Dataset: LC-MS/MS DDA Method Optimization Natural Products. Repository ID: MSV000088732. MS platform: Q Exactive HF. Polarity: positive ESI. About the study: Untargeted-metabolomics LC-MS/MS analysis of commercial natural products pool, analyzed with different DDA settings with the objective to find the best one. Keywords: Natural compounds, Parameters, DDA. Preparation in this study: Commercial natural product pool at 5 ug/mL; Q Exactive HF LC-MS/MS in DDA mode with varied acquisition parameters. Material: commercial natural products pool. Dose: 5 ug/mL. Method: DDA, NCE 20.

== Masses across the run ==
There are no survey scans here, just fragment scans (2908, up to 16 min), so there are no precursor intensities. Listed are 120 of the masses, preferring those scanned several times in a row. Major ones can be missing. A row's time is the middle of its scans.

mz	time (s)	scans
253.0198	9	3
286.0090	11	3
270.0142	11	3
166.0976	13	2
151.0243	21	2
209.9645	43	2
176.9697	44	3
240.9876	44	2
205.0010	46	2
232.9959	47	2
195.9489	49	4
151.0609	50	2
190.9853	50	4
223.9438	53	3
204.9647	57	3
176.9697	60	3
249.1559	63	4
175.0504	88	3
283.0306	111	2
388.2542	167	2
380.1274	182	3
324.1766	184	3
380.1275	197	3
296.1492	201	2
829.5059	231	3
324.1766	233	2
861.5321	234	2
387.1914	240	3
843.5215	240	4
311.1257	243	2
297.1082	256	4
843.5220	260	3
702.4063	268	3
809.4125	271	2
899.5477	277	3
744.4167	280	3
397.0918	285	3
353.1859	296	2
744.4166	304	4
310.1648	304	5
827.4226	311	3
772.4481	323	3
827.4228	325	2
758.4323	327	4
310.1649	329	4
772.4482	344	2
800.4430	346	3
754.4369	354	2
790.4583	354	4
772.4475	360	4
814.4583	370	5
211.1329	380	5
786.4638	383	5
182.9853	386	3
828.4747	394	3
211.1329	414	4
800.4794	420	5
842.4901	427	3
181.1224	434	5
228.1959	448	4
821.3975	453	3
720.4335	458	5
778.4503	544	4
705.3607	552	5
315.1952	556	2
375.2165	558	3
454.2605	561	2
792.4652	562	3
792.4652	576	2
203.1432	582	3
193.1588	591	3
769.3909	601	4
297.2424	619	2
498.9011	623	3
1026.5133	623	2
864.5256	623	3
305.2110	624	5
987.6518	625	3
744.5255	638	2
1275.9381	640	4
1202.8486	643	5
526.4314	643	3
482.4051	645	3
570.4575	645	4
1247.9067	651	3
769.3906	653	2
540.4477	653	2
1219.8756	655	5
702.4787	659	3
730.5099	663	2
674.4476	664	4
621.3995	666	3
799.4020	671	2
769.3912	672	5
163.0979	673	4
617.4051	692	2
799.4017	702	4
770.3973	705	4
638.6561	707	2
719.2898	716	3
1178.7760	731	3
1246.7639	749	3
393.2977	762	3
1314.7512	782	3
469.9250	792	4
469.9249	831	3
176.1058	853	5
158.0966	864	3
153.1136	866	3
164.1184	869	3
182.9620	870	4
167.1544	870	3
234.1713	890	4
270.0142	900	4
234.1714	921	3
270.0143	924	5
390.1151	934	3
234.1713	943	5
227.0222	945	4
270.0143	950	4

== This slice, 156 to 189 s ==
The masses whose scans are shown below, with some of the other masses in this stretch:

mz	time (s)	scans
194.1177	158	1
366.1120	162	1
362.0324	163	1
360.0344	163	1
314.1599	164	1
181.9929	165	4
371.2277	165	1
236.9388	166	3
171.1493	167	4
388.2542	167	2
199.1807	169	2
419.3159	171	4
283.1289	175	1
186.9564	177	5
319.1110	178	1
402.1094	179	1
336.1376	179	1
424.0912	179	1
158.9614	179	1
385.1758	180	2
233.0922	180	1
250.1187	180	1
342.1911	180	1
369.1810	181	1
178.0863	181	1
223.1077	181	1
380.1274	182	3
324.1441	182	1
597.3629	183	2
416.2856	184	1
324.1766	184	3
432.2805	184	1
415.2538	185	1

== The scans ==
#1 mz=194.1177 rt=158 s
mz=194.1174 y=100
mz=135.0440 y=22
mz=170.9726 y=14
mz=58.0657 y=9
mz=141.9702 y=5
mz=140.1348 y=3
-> C11H16NO2+; most likely C11H15NO2 as [M+H]+. No structure assigned.
Chance of each structure for C11H15NO2 [M+H]+: 0.28 1,3-Benzodioxolylbutanamine, CCC(N)Cc1ccc2c(c1)OCO2; 0.03 CNC(C)Cc1cccc(C(=O)O)c1 (in silico); 0.69 other
Assigned peaks: 58.0657 C3H8N+; 135.0440 C8H7O2+; 194.1174 precursor

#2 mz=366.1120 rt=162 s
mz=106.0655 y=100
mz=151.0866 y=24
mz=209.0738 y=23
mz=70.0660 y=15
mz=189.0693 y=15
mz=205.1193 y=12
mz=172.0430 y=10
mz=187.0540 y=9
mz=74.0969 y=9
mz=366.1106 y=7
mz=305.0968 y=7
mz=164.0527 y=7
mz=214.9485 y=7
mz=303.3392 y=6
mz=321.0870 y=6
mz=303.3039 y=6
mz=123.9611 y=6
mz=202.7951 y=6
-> C16H20N3O5S+; most likely C16H19N3O5S as [M+H]+. No structure assigned.
Assigned peaks: 70.0660 C4H8N+; 74.0969 C4H12N+; 106.0655 C7H8N+; 151.0866 C8H11N2O+; 164.0527 C9H10NS+; 172.0430 C7H10NO2S+; 209.0738 C10H13N2OS+; 366.1106 precursor

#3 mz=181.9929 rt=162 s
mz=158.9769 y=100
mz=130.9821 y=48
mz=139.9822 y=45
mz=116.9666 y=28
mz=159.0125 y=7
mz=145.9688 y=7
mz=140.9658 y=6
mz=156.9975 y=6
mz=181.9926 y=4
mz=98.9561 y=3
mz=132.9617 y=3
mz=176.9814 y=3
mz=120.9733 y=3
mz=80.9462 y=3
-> Reads as inorganic or metal-containing ion.

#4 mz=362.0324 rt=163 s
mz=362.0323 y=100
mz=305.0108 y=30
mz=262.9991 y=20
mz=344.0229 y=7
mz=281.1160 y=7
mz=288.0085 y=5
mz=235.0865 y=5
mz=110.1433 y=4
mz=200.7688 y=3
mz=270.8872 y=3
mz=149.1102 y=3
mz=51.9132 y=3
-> Mass differences fit H2O to 344.0229.

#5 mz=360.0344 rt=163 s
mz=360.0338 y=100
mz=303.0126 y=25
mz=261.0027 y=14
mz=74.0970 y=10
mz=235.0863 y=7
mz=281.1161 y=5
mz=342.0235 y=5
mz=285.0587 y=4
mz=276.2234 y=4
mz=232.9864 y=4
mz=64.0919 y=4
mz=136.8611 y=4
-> C16H15BrN3O2+; most likely C16H14BrN3O2 as [M+H]+. No structure assigned.
Assigned peaks: 235.0863 C15H11N2O+; 261.0027 C12H10BrN2+; 281.1161 C16H15N3O2+•; 303.0126 C14H12BrN2O+; 342.0235 C16H13BrN3O+; 360.0338 precursor

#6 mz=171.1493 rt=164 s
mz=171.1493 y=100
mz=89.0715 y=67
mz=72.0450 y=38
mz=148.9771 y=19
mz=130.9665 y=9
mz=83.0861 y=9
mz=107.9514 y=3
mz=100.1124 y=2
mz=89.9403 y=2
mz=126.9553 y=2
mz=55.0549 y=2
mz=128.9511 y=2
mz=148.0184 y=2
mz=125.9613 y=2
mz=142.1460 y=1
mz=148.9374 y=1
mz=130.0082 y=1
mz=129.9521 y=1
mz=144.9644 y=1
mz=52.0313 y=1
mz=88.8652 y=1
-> Tentatively 3-Cyclohexyl-1,1-dimethylurea, CN(C)C(=O)NC1CCCCC1 (C9H18N2O, [M+H]+).
Chance of each structure for C9H18N2O [M+H]+: 0.58 3-Cyclohexyl-1,1-dimethylurea, CN(C)C(=O)NC1CCCCC1; 0.42 other
Assigned peaks: 72.0450 C3H6NO+; 83.0861 C6H11+; 89.0715 C3H9N2O+; 171.1493 precursor

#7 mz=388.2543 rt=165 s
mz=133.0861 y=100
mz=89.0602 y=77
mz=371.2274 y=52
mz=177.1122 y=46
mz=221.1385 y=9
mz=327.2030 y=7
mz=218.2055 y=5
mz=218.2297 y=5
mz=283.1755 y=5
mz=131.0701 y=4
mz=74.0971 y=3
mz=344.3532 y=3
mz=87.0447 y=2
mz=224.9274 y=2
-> [M+NH4]+ of C16H34O9: Octaethylene glycol, OCCOCCOCCOCCOCCOCCOCCOCCO. Likely class: Organooxygen compounds.
Chance of each structure for C16H34O9 [M+NH4]+: 0.91 Octaethylene glycol, OCCOCCOCCOCCOCCOCCOCCOCCO; 0.09 other
Assigned peaks: 89.0602 C4H9O2+; 133.0861 C6H13O3+; 177.1122 C8H17O4+; 283.1755 C12H27O7+; 371.2274 C16H35O9+

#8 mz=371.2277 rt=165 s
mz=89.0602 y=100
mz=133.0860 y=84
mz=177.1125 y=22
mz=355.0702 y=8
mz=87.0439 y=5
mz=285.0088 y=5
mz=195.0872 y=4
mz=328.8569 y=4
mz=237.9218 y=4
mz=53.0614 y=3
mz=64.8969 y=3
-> Elutes with scan 7, and together they fit one molecule, C16H34O9, as [M+NH4]+ there and [M+H]+ here. [M+H]+ of C16H34O9: Octaethylene glycol, OCCOCCOCCOCCOCCOCCOCCOCCO. Likely class: Organooxygen compounds.
Chance of each structure for C16H34O9 [M+H]+: 0.91 Octaethylene glycol, OCCOCCOCCOCCOCCOCCOCCOCCO; 0.09 other
Assigned peaks: 87.0439 C4H7O2+; 89.0602 C4H9O2+; 133.0860 C6H13O3+; 177.1125 C8H17O4+

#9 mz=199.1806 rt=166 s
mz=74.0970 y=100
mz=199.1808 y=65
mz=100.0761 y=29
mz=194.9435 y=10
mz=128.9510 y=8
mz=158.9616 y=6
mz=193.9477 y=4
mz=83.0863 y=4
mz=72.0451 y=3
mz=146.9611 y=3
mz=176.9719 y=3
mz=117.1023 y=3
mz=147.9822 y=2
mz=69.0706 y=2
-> C11H23N2O+; most likely C11H22N2O as [M+H]+. No structure assigned.
Chance of each structure for C11H22N2O [M+H]+: 0.15 3-cyclohexyl-1,1-diethylurea, CCN(CC)C(=O)NC1CCCCC1; 0.85 other
Assigned peaks: 74.0970 C4H12N+; 100.0761 C5H10NO+; 199.1808 precursor

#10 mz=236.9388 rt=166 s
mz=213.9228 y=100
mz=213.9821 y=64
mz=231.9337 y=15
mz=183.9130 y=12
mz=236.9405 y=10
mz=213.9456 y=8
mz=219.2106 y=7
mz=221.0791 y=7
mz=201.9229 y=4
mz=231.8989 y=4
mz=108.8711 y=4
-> Reads as inorganic or metal-containing ion.

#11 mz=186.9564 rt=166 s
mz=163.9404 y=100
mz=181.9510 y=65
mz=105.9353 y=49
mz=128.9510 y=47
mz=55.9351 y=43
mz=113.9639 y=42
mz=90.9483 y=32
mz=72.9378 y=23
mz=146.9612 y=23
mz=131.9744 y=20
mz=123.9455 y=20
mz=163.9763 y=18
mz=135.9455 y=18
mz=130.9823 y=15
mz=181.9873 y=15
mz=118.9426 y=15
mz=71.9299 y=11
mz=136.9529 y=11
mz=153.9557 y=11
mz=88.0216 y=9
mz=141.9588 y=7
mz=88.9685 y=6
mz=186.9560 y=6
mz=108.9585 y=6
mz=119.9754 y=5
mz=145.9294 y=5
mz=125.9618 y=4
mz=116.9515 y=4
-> Reads as inorganic or metal-containing ion.

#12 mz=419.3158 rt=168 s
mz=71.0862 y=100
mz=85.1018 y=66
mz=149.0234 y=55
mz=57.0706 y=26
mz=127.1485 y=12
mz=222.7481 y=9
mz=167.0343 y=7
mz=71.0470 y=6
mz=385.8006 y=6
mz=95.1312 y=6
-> C26H43O4+; most likely C26H42O4 as [M+H]+. No structure assigned. Likely class: Benzene and substituted derivatives.
Assigned peaks: 57.0706 C4H9+; 71.0862 C5H11+; 85.1018 C6H13+; 127.1485 C9H19+; 149.0234 C8H5O3+; 167.0343 C8H7O4+

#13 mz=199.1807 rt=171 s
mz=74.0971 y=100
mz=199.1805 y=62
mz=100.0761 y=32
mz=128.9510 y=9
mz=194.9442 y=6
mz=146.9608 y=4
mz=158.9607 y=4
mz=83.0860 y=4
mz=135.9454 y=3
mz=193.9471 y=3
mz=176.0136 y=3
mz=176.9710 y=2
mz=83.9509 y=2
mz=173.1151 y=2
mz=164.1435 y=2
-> C11H23N2O+; most likely C11H22N2O as [M+H]+. No structure assigned. Likely class: Organic carbonic acids and derivatives.
Chance of each structure for C11H22N2O [M+H]+: 0.15 3-cyclohexyl-1,1-diethylurea, CCN(CC)C(=O)NC1CCCCC1; 0.85 other
Assigned peaks: 74.0971 C4H12N+; 100.0761 C5H10NO+; 199.1805 precursor

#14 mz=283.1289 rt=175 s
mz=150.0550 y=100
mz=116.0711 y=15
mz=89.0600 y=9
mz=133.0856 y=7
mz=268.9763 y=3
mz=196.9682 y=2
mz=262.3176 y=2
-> Best ion formula, uncertain: C13H19N2O5+.
Assigned peaks: 89.0600 C4H9O2+; 116.0711 C5H10NO2+; 133.0856 C6H13O3+; 150.0550 C8H8NO2+

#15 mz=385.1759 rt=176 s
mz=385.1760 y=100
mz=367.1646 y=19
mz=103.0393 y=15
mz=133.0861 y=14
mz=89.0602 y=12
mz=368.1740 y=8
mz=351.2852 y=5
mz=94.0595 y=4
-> The ion is C21H25N2O5+.
Assigned peaks: 103.0393 C4H7O3+; 367.1646 C21H23N2O4+; 368.1740 C21H24N2O4+•; 385.1760 precursor

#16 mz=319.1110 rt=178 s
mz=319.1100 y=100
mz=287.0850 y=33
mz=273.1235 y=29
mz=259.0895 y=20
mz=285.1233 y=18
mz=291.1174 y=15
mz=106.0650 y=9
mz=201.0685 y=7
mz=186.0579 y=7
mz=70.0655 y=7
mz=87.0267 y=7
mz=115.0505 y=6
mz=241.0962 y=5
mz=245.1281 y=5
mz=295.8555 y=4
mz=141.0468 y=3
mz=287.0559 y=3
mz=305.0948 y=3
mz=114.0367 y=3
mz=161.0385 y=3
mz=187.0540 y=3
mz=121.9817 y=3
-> Best ion formula, uncertain: C16H19N2O3S+.
Assigned peaks: 70.0655 C4H8N+; 87.0267 C4H7S+; 106.0650 C7H8N+; 114.0367 C5H8NS+; 115.0505 C4H7N2O2+; 186.0579 C8H12NO2S+; 201.0685 C8H13N2O2S+; 245.1281 C14H17N2O2+; 259.0895 C14H15N2OS+; 273.1235 C15H17N2O3+; 285.1233 C16H17N2O3+; 287.0850 C15H15N2O2S+; 291.1174 C15H19N2O2S+; 305.0948 C15H17N2O3S+; 319.1100 precursor

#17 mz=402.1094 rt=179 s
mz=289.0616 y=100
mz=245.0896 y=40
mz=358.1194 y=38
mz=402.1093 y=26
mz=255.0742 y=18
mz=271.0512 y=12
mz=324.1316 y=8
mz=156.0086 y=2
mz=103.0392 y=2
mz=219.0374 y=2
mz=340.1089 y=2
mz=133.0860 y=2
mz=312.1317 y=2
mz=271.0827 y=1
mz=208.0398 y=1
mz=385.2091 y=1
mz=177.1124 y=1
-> Best ion formula, uncertain: C17H21N3NaO5S+.
Assigned peaks: 245.0896 C11H14N2NaO3+; 255.0742 C12H12N2NaO3+; 271.0512 C12H12N2NaO2S+; 289.0616 C12H14N2NaO3S+; 324.1316 C16H19N3NaO3+; 358.1194 C16H21N3NaO3S+; 402.1093 precursor

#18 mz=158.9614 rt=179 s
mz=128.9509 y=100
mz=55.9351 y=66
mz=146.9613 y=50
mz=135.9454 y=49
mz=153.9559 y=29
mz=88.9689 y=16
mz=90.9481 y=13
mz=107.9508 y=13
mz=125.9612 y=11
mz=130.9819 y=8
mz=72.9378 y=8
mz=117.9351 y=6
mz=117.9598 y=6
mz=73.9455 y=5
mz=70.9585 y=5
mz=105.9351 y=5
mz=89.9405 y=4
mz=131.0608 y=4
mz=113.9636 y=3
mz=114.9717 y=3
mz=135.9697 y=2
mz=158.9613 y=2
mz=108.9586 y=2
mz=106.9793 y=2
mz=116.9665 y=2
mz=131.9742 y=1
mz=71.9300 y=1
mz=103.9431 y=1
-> Reads as salt cluster ion.

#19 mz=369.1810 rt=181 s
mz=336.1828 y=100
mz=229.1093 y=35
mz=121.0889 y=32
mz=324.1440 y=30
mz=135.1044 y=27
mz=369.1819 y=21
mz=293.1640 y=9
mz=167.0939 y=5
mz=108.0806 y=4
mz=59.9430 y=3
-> Best ion formula, uncertain: C21H25N2O4+.

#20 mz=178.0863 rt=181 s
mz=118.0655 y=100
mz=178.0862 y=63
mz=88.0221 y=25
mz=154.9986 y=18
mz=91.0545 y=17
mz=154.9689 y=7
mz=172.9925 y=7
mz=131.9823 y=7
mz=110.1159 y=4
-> The ion is C10H12NO2+. A better scan would help confirm this.
Assigned peaks: 91.0545 C7H7+; 118.0655 C8H8N+; 178.0862 precursor

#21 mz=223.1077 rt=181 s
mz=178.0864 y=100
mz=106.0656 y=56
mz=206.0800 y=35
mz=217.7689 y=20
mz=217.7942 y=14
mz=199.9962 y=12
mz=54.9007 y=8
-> C11H15N2O3+; most likely C11H14N2O3 as [M+H]+. No structure assigned. A better scan would help confirm this.
Assigned peaks: 106.0656 C7H8N+; 178.0864 C10H12NO2+

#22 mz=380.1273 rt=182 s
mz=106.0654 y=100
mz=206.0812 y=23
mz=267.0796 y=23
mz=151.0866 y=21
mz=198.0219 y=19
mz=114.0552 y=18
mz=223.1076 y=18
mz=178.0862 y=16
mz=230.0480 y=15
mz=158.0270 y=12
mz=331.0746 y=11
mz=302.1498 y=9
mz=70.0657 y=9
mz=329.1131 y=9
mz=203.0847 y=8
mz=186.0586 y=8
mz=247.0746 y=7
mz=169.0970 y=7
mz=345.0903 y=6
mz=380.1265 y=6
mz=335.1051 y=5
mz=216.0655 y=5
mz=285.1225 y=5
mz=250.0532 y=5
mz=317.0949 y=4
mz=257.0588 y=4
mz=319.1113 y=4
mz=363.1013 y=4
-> C17H22N3O5S+; most likely C17H21N3O5S as [M+H]+. No structure assigned.
Assigned peaks: 70.0657 C4H8N+; 106.0654 C7H8N+; 114.0552 C5H8NO2+; 151.0866 C8H11N2O+; 158.0270 C6H8NO2S+; 169.0970 C8H13N2O2+; 178.0862 C10H12NO2+; 186.0586 C8H12NO2S+; 198.0219 C8H8NO3S+; 203.0847 C8H15N2O2S+; 206.0812 C11H12NO3+; 223.1076 C11H15N2O3+; 230.0480 C9H12NO4S+; 247.0746 C9H15N2O4S+; 250.0532 C12H12NO3S+; 257.0588 C10H13N2O4S+; 267.0796 C12H15N2O3S+; 302.1498 C16H20N3O3+; 317.0949 C16H17N2O3S+; 329.1131 C17H17N2O5+; 331.0746 C16H15N2O4S+; 345.0903 C17H17N2O4S+; 380.1265 precursor

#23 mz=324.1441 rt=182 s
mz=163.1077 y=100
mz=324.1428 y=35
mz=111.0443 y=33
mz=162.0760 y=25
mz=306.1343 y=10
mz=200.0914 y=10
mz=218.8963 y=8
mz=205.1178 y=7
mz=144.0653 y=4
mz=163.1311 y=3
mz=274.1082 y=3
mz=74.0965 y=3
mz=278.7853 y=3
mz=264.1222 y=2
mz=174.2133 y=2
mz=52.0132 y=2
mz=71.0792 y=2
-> Best ion formula, uncertain: C16H22NO6+.

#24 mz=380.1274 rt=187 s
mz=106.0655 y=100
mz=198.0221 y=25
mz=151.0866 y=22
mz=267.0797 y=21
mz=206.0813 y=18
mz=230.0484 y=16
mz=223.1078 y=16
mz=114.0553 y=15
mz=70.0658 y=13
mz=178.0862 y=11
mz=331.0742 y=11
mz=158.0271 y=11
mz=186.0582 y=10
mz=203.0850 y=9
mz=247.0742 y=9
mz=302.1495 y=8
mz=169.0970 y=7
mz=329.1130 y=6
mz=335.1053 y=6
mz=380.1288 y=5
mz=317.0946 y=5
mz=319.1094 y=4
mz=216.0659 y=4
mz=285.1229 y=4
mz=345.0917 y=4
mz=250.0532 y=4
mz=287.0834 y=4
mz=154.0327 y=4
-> C17H22N3O5S+; most likely C17H21N3O5S as [M+H]+. No structure assigned.
Assigned peaks: 70.0658 C4H8N+; 106.0655 C7H8N+; 114.0553 C5H8NO2+; 151.0866 C8H11N2O+; 158.0271 C6H8NO2S+; 169.0970 C8H13N2O2+; 178.0862 C10H12NO2+; 186.0582 C8H12NO2S+; 198.0221 C8H8NO3S+; 206.0813 C11H12NO3+; 223.1078 C11H15N2O3+; 230.0484 C9H12NO4S+; 250.0532 C12H12NO3S+; 267.0797 C12H15N2O3S+; 285.1229 C16H17N2O3+; 302.1495 C16H20N3O3+; 329.1130 C17H17N2O5+; 331.0742 C16H15N2O4S+; 345.0917 C17H17N2O4S+; 380.1288 precursor

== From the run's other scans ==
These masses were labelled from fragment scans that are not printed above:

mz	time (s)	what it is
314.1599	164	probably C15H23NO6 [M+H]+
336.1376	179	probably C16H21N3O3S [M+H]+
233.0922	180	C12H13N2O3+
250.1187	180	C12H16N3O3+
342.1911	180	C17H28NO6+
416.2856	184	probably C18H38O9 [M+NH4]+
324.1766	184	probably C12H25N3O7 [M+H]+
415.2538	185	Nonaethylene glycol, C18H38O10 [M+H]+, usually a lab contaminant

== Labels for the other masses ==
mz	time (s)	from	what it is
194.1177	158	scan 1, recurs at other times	probably C11H15NO2 [M+H]+ (perhaps background, or a peak's tail)
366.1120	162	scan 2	probably C16H19N3O5S [M+H]+
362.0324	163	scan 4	not assigned
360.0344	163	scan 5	probably C16H14BrN3O2 [M+H]+
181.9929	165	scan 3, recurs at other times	probably an inorganic or metal-containing ion (perhaps background, or a peak's tail)
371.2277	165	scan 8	Octaethylene glycol, C16H34O9 [M+H]+, usually a lab contaminant
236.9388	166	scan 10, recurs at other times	probably an inorganic or metal-containing ion (perhaps background, or a peak's tail)
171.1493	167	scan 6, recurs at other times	tentatively 3-Cyclohexyl-1,1-dimethylurea, C9H18N2O [M+H]+ (perhaps background, or a peak's tail)
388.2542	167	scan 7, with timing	probably [M+NH4]+ of the molecule that gives 371.2277 (Octaethylene glycol), usually a lab contaminant
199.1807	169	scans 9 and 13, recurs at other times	probably C11H22N2O [M+H]+ (perhaps background, or a peak's tail)
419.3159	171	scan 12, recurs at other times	probably C26H42O4 [M+H]+ (perhaps background, or a peak's tail)
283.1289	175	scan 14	tentatively C13H19N2O5+
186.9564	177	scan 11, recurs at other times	probably an inorganic or metal-containing ion (perhaps background, or a peak's tail)
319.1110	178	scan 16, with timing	probably [M+H-NH3]+ of the molecule that gives 336.1376 (C16H21N3O3S)
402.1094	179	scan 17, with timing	probably [M+Na]+ of the molecule that gives 380.1274 (C17H21N3O5S)
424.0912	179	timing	probably [M+2Na-H]+ of the molecule that gives 380.1274 (C17H21N3O5S)
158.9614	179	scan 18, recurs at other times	probably a salt cluster ion (perhaps background, or a peak's tail)
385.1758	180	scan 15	C21H25N2O5+
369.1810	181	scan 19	tentatively C21H25N2O4+
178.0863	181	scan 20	probably C10H12NO2+
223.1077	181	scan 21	probably C11H14N2O3 [M+H]+
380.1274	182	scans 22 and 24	probably C17H21N3O5S [M+H]+
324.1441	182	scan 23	tentatively C16H22NO6+
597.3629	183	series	likely a PEG-type polymer or detergent, in a series 44.026 Da apart in neutral mass
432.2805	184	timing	probably [M+NH4]+ of the molecule that gives 415.2538 (Nonaethylene glycol), usually a lab contaminant

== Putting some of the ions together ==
- At 165 s, 2 masses probably come from one molecule, Octaethylene glycol (C16H34O9), usually a lab contaminant: 371.2277 [M+H]+ and 388.2542 [M+NH4]+.
- At 179 s, 2 masses probably come from one molecule, C16H21N3O3S: 336.1376 [M+H]+ and 319.1110 [M+H-NH3]+.
- At 182 s, 3 masses probably come from one molecule, C17H21N3O5S: 380.1274 [M+H]+, 402.1094 [M+Na]+ and 424.0912 [M+2Na-H]+.
- At 185 s, 2 masses probably come from one molecule, Nonaethylene glycol (C18H38O10), usually a lab contaminant: 415.2538 [M+H]+ and 432.2805 [M+NH4]+.